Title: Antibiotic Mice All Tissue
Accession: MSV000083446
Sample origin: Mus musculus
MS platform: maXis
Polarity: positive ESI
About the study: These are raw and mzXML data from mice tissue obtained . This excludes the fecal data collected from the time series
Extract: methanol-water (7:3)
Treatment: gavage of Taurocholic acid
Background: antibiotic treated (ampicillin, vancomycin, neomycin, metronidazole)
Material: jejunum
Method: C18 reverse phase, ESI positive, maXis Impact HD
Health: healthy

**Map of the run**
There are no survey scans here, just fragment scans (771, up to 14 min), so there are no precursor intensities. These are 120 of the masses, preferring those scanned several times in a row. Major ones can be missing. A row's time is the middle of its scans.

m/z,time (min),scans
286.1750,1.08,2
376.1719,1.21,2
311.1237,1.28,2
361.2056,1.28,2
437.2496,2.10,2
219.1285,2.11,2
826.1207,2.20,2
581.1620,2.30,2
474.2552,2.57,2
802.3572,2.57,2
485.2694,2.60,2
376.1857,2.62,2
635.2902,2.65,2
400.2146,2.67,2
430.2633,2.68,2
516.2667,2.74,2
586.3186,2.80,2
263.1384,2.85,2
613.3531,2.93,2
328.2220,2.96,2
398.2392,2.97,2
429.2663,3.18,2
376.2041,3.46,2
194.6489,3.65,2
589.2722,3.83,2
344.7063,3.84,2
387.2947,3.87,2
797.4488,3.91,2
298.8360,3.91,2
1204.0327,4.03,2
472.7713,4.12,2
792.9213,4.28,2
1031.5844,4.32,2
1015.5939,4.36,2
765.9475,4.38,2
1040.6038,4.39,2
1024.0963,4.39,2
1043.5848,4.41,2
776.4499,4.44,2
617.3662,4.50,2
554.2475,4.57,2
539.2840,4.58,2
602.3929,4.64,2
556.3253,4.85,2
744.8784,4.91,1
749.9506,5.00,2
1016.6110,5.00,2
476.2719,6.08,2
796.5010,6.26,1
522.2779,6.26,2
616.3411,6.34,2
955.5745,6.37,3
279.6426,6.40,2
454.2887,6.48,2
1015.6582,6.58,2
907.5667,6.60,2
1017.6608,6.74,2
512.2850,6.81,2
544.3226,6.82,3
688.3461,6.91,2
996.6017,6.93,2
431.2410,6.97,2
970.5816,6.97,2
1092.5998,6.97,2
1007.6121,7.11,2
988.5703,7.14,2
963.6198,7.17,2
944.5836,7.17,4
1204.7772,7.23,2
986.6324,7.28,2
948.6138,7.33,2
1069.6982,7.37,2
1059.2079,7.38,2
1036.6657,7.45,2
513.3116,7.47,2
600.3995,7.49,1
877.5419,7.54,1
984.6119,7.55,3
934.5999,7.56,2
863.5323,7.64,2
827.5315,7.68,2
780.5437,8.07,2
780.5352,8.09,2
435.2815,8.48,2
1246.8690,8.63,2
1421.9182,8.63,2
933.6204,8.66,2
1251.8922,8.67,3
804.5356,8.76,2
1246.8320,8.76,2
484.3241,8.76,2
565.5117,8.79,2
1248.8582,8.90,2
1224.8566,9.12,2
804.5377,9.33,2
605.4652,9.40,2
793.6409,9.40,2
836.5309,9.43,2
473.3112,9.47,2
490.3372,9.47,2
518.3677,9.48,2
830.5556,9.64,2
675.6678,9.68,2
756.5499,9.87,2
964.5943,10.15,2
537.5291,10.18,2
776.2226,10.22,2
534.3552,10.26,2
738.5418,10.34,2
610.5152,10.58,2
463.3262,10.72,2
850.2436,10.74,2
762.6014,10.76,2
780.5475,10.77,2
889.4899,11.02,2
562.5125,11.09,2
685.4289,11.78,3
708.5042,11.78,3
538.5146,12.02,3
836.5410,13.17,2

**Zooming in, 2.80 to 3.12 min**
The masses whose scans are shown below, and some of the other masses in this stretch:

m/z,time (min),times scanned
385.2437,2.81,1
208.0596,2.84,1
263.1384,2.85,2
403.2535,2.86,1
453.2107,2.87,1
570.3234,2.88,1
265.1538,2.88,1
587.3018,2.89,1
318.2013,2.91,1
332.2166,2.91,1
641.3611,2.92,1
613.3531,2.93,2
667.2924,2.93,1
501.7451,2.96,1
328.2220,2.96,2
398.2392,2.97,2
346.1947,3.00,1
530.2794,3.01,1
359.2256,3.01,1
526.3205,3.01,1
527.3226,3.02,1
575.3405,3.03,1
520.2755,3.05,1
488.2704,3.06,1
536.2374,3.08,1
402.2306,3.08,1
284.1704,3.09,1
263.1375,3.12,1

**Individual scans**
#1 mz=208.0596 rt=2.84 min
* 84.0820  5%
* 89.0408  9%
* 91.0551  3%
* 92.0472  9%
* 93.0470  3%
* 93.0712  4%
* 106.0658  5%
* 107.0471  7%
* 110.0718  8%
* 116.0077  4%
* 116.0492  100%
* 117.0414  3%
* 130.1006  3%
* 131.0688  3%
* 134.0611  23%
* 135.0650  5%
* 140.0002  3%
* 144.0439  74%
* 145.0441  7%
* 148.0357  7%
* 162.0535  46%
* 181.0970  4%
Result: Likely formula C10H9NO4 ([M+H]+, ion C10H10NO4+).
Structure candidates for C10H9NO4 [M+H]+, most likely first:
2-(7-hydroxy-2-oxo-1,3-dihydroindol-3-yl)acetic acid, O=C(O)CC1C(=O)Nc2c(O)cccc21 (14%)
2-(6-hydroxy-2-oxo-1,3-dihydroindol-3-yl)acetic acid, O=C(O)CC1C(=O)Nc2cc(O)ccc21 (5%)
2-(5-hydroxy-2-oxo-1,3-dihydroindol-3-yl)acetic acid, O=C(O)CC1C(=O)Nc2ccc(O)cc21 (in silico) (3%)
none of these (78%)
Annotated peaks:
162.0535: C9H8NO2+ (loss of CH2O2)
144.0439: C9H6NO+ (loss of CH2O2 + H2O)
116.0492: C8H6N+ (loss of C2H4O4)
106.0658: C7H8N+

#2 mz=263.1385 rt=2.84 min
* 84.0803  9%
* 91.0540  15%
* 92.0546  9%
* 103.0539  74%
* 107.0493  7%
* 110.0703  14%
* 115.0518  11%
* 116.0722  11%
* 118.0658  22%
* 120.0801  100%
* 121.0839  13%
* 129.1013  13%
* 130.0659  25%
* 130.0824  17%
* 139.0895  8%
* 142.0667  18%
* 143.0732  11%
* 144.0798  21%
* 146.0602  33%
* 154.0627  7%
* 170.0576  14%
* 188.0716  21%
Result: Likely formula C14H18N2O3 ([M+H]+, ion C14H19N2O3+).
Annotated peaks:
188.0716: C11H10NO2+ (loss of C3H9NO)
146.0602: C9H8NO+
144.0798: C10H10N+
143.0732: C10H9N+•
130.0659: C9H8N+
129.1013: C6H13N2O+
120.0801: C8H10N+
118.0658: C8H8N+
107.0493: C7H7O+
103.0539: C8H7+
91.0540: C7H7+
84.0803: C5H10N+

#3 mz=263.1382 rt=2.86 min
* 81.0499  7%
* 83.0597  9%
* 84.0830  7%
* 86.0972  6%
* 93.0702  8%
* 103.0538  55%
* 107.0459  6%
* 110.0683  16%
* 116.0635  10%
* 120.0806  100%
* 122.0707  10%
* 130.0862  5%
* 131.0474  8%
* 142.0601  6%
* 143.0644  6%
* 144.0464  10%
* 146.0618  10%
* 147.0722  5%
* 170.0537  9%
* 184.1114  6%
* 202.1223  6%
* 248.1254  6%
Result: Ion formula probably C14H19N2O3+.
Annotated peaks:
202.1223: C13H16NO+ (loss of CH3NO2)
184.1114: C13H14N+ (loss of CH5NO3)
130.0862: C6H12NO2+
120.0806: C8H10N+
107.0459: C2H7N2O3+
103.0538: C8H7+
93.0702: C7H9+
86.0972: C5H12N+
83.0597: C4H7N2+

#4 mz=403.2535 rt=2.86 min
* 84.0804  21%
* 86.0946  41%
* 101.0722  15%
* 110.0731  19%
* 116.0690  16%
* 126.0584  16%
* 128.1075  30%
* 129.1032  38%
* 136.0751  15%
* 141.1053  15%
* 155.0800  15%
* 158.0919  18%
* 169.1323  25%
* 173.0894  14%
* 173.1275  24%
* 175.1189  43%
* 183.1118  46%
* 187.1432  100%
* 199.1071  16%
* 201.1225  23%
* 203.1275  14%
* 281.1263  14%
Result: Ion formula probably C18H35N4O6+. This scan alone may not settle the call.
Annotated peaks:
201.1225: C9H17N2O3+
199.1071: C9H15N2O3+
187.1432: C9H19N2O2+
183.1118: C9H15N2O2+
175.1189: C6H15N4O2+
173.1275: C8H17N2O2+
169.1323: C9H17N2O+
158.0919: C6H12N3O2+
155.0800: C7H11N2O2+
136.0751: C8H10NO+
129.1032: C6H13N2O+
128.1075: C7H14NO+
84.0804: C5H10N+

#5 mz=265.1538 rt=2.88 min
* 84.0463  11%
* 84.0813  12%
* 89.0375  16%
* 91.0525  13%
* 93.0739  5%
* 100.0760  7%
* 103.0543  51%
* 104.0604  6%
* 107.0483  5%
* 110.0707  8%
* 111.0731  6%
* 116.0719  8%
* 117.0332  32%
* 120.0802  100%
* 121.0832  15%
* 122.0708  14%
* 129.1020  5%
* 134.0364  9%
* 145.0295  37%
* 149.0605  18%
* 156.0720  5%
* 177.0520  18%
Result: Likely formula C14H20N2O3 ([M+H]+, ion C14H21N2O3+).
Structure candidates for C14H20N2O3 [M+H]+, most likely first:
Valylphenylalanine, CC(C)C(N)C(=O)NC(Cc1ccccc1)C(=O)O (9%)
Phenylalanylvaline, CC(C)C(NC(=O)C(N)Cc1ccccc1)C(=O)O (4%)
2-(5-aminopentanoylamino)-3-phenylpropanoic acid, NCCCCC(=O)NC(Cc1ccccc1)C(=O)O (4%)
none of these (83%)
Annotated peaks:
149.0605: C9H9O2+
129.1020: C6H13N2O+
120.0802: C8H10N+
117.0332: C8H5O+
107.0483: C7H7O+
103.0543: C8H7+
100.0760: C5H10NO+
89.0375: C7H5+
84.0813: C5H10N+

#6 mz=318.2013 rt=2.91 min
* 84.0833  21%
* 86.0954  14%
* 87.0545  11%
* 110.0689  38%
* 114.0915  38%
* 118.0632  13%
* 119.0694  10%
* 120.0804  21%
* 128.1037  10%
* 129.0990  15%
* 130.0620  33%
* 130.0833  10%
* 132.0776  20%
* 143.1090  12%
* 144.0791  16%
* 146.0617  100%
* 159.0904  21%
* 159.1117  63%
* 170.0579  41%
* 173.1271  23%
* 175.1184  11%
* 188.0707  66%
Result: Likely formula C14H27N3O5 ([M+H]+, ion C14H28N3O5+).
Annotated peaks:
173.1271: C8H17N2O2+
170.0579: C8H10O4+•
159.1117: C7H15N2O2+
159.0904: C10H11N2+
120.0804: C8H10N+
119.0694: C5H11O3+
114.0915: C6H12NO+
87.0545: C3H7N2O+
86.0954: C5H12N+

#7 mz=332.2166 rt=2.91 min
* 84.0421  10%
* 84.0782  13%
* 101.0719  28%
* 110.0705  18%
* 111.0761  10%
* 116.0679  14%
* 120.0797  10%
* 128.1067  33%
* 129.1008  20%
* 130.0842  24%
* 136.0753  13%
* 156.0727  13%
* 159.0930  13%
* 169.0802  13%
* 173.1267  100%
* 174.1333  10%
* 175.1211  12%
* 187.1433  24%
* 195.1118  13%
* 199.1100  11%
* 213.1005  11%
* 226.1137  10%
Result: Ion formula probably C15H30N3O5+. This scan alone may not settle the call.

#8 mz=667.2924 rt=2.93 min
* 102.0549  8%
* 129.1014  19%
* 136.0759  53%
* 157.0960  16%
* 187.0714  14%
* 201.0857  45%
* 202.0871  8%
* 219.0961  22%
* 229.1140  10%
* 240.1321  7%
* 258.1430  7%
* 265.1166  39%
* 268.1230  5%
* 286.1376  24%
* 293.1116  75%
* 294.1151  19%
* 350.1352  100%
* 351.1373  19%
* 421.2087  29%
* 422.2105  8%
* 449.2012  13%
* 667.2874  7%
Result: Likely formula C29H42N6O12 ([M+H]+, ion C29H43N6O12+).
Structure candidates for C29H42N6O12 [M+H]+, most likely first:
CC(NC(=O)C(CCC(=O)O)NC(=O)C(NC(=O)CNC(=O)C(CCC(=O)O)NC(=O)C(N)Cc1ccc(O)cc1)C(C)C)C(=O)O (in silico) (18%)
none of these (82%)
Annotated peaks:
667.2874: C29H43N6O12+ precursor
268.1230: C7H18N5O6+
265.1166: C13H17N2O4+
229.1140: C5H17N4O6+
219.0961: C8H15N2O5+
201.0857: C8H13N2O4+
157.0960: C7H13N2O2+
136.0759: C8H10NO+
129.1014: C6H13N2O+
102.0549: C4H8NO2+

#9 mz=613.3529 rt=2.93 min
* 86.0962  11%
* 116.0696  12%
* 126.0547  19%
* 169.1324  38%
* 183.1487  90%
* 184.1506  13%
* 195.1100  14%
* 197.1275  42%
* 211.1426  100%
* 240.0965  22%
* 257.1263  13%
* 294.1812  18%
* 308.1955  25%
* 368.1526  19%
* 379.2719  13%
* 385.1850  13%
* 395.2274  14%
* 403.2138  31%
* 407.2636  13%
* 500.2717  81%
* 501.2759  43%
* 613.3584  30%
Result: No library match. No formula scored well. Low-mass fragments fit 116.0696 C5H10NO2+, 86.0962 C5H12N+.

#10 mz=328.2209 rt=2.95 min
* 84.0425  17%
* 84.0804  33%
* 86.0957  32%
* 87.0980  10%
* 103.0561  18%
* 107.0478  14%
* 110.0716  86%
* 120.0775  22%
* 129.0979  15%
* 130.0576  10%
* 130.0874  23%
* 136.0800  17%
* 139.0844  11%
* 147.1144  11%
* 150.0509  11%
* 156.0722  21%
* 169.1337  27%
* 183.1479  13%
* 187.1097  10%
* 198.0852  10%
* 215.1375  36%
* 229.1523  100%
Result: Ion formula probably C16H30N3O4+. This scan alone may not settle the call.

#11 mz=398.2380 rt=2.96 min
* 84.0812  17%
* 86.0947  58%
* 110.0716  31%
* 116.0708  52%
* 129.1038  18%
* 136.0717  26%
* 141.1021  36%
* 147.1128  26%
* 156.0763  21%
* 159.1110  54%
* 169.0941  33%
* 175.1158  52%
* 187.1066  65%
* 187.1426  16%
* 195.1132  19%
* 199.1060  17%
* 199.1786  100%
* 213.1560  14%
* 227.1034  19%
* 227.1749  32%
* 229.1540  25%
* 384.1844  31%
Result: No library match. No formula scored well. Low-mass fragments fit 116.0708 C5H10NO2+, 84.0812 C5H10N+.

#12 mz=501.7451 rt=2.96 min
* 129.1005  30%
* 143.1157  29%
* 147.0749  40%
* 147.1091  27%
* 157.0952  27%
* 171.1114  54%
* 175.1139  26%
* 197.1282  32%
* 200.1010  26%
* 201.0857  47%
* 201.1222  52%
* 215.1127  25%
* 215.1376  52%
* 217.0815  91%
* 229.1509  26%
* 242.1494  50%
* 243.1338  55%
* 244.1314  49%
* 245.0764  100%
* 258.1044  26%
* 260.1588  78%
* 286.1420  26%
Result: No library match. No formula scored well. Low-mass fragments fit 147.0749 C5H11N2O3+.

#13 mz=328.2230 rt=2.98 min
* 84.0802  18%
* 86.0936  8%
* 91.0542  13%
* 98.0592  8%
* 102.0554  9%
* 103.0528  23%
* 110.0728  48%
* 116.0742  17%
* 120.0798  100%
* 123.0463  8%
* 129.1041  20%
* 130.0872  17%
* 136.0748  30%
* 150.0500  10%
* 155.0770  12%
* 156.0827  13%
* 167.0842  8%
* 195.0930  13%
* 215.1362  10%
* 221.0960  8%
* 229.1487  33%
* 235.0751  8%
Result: Likely formula C16H29N3O4 ([M+H]+, ion C16H30N3O4+). This scan alone may not settle the call.
Structure candidates for C16H29N3O4 [M+H]+, most likely first:
Leu-Pro-Val, CC(C)CC(N)C(=O)N1CCCC1C(=O)NC(C(=O)O)C(C)C (25%)
Ile-Pro-Val, CCC(C)C(N)C(=O)N1CCCC1C(=O)NC(C(=O)O)C(C)C (20%)
none of these (55%)
Annotated peaks:
167.0842: C13H11+
150.0500: C3H8N3O4+
136.0748: C8H10NO+
130.0872: C6H12NO2+
120.0798: C8H10N+
103.0528: C8H7+
102.0554: C4H8NO2+
98.0592: C5H8NO+
91.0542: C7H7+
84.0802: C5H10N+

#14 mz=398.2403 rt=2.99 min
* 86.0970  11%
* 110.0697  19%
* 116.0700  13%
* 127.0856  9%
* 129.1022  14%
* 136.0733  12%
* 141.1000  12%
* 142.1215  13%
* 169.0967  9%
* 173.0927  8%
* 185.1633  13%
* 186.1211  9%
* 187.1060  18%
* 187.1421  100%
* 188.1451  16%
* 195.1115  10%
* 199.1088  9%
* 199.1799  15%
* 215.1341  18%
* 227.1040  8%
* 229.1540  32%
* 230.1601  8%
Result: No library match. No formula scored well. Low-mass fragments fit 116.0700 C5H10NO2+, 86.0970 C5H12N+.

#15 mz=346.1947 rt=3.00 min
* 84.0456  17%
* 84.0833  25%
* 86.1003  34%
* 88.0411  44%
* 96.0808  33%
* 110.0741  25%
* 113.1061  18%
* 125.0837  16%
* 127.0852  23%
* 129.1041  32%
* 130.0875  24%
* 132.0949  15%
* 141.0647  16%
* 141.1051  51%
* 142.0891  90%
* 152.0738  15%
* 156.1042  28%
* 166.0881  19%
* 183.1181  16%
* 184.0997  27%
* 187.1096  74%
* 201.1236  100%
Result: Ion formula probably C15H28N3O6+. This scan alone may not settle the call.

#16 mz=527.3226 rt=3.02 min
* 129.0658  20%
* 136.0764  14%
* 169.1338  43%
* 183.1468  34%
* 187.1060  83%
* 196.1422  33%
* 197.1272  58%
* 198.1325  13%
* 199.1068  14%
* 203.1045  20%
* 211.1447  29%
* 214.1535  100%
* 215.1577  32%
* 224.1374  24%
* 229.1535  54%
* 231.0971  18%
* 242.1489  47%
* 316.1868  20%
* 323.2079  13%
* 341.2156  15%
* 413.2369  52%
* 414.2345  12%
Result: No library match. No formula scored well. Low-mass fragments fit 136.0764 C8H10NO+.

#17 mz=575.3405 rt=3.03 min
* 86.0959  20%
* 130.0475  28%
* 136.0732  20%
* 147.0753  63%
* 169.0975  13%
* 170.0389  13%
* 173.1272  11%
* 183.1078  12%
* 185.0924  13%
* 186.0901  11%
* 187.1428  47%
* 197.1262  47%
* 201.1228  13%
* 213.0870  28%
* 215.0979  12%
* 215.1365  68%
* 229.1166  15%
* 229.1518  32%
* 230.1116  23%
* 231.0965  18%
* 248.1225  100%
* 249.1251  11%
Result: Likely formula C25H46N6O9 ([M+H]+, ion C25H47N6O9+).
Annotated peaks:
248.1225: C9H18N3O5+
231.0965: C9H15N2O5+
215.0979: C4H15N4O6+
201.1228: C9H17N2O3+
197.1262: C8H15N5O+•
187.1428: C9H19N2O2+
186.0901: C12H12NO+
185.0924: C8H13N2O3+
183.1078: C4H15N4O4+
173.1272: C8H17N2O2+
169.0975: C8H13N2O2+
147.0753: C5H11N2O3+
86.0959: C5H12N+

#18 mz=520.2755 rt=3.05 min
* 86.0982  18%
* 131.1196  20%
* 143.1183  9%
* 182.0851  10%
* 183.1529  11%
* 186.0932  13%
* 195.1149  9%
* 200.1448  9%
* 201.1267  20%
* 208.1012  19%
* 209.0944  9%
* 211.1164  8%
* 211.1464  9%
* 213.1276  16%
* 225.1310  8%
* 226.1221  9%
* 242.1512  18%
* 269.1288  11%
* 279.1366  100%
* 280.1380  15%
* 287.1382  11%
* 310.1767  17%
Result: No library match. No formula scored well. Low-mass fragments fit 143.1183 C7H15N2O+.

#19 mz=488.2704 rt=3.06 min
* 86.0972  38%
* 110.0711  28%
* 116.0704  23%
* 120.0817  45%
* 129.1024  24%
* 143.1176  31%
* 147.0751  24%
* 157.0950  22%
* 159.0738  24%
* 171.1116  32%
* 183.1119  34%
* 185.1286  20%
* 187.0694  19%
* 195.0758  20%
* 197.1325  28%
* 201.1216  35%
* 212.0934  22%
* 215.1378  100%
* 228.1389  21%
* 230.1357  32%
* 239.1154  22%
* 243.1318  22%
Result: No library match. No formula scored well. Low-mass fragments fit 147.0751 C5H11N2O3+, 120.0817 C8H10N+, 116.0704 C5H10NO2+, 86.0972 C5H12N+.

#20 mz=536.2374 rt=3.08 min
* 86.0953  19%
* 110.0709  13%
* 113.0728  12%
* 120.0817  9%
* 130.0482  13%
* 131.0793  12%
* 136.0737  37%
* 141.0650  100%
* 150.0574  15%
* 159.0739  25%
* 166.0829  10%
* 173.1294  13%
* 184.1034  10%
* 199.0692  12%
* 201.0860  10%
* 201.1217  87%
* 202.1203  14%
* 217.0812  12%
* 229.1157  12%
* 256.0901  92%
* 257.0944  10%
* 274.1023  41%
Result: Ion formula probably C21H38N5O9S+. This spectrum alone may not be enough to confirm it.
Annotated peaks:
229.1157: C8H15N5O3+•
217.0812: C8H13N2O5+
201.0860: C8H13N2O4+
173.1294: C8H17N2O2+
150.0574: C5H12NO2S+
141.0650: C6H9N2O2+
120.0817: C8H10N+
110.0709: C5H8N3+
86.0953: C5H12N+

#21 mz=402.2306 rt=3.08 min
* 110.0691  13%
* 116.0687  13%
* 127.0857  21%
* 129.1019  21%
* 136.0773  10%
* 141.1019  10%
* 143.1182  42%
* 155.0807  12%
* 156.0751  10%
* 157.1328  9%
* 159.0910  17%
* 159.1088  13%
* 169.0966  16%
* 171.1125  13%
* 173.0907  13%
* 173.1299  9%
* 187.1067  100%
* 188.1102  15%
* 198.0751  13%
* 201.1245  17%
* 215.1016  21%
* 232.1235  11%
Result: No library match. No formula scored well. Low-mass fragments fit 159.0910 C10H11N2+, 143.1182 C7H15N2O+.

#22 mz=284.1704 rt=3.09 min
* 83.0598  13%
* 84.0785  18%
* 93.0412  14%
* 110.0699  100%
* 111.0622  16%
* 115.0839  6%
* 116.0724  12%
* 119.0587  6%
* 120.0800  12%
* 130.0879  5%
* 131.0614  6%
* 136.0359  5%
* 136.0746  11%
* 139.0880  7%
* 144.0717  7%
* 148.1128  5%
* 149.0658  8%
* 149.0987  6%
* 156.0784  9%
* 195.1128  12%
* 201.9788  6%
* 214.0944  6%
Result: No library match. No formula scored well. Low-mass fragments fit 148.1128 C10H14N+, 83.0598 C4H7N2+.

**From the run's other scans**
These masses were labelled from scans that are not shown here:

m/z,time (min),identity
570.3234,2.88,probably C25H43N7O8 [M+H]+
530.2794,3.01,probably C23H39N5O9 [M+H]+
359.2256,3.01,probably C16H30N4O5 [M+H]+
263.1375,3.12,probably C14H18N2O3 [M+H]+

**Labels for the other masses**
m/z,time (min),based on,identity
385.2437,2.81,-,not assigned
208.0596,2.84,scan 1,probably C10H9NO4 [M+H]+
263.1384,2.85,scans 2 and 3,probably C14H18N2O3 [M+H]+
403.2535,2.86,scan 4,tentatively C18H35N4O6+
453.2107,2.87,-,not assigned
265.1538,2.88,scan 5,probably C14H20N2O3 [M+H]+
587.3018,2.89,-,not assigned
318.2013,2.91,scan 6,probably C14H27N3O5 [M+H]+
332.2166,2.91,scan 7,tentatively C15H30N3O5+
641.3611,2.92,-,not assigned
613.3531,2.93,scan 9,not assigned
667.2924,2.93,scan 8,probably C29H42N6O12 [M+H]+
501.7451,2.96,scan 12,not assigned
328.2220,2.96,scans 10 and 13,probably C16H29N3O4 [M+H]+
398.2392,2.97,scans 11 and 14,not assigned
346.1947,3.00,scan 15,tentatively C15H28N3O6+
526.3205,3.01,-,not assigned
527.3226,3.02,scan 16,not assigned
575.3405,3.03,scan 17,probably C25H46N6O9 [M+H]+
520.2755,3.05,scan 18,not assigned
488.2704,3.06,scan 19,not assigned
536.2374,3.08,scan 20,tentatively C21H38N5O9S+
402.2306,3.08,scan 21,not assigned
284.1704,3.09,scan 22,not assigned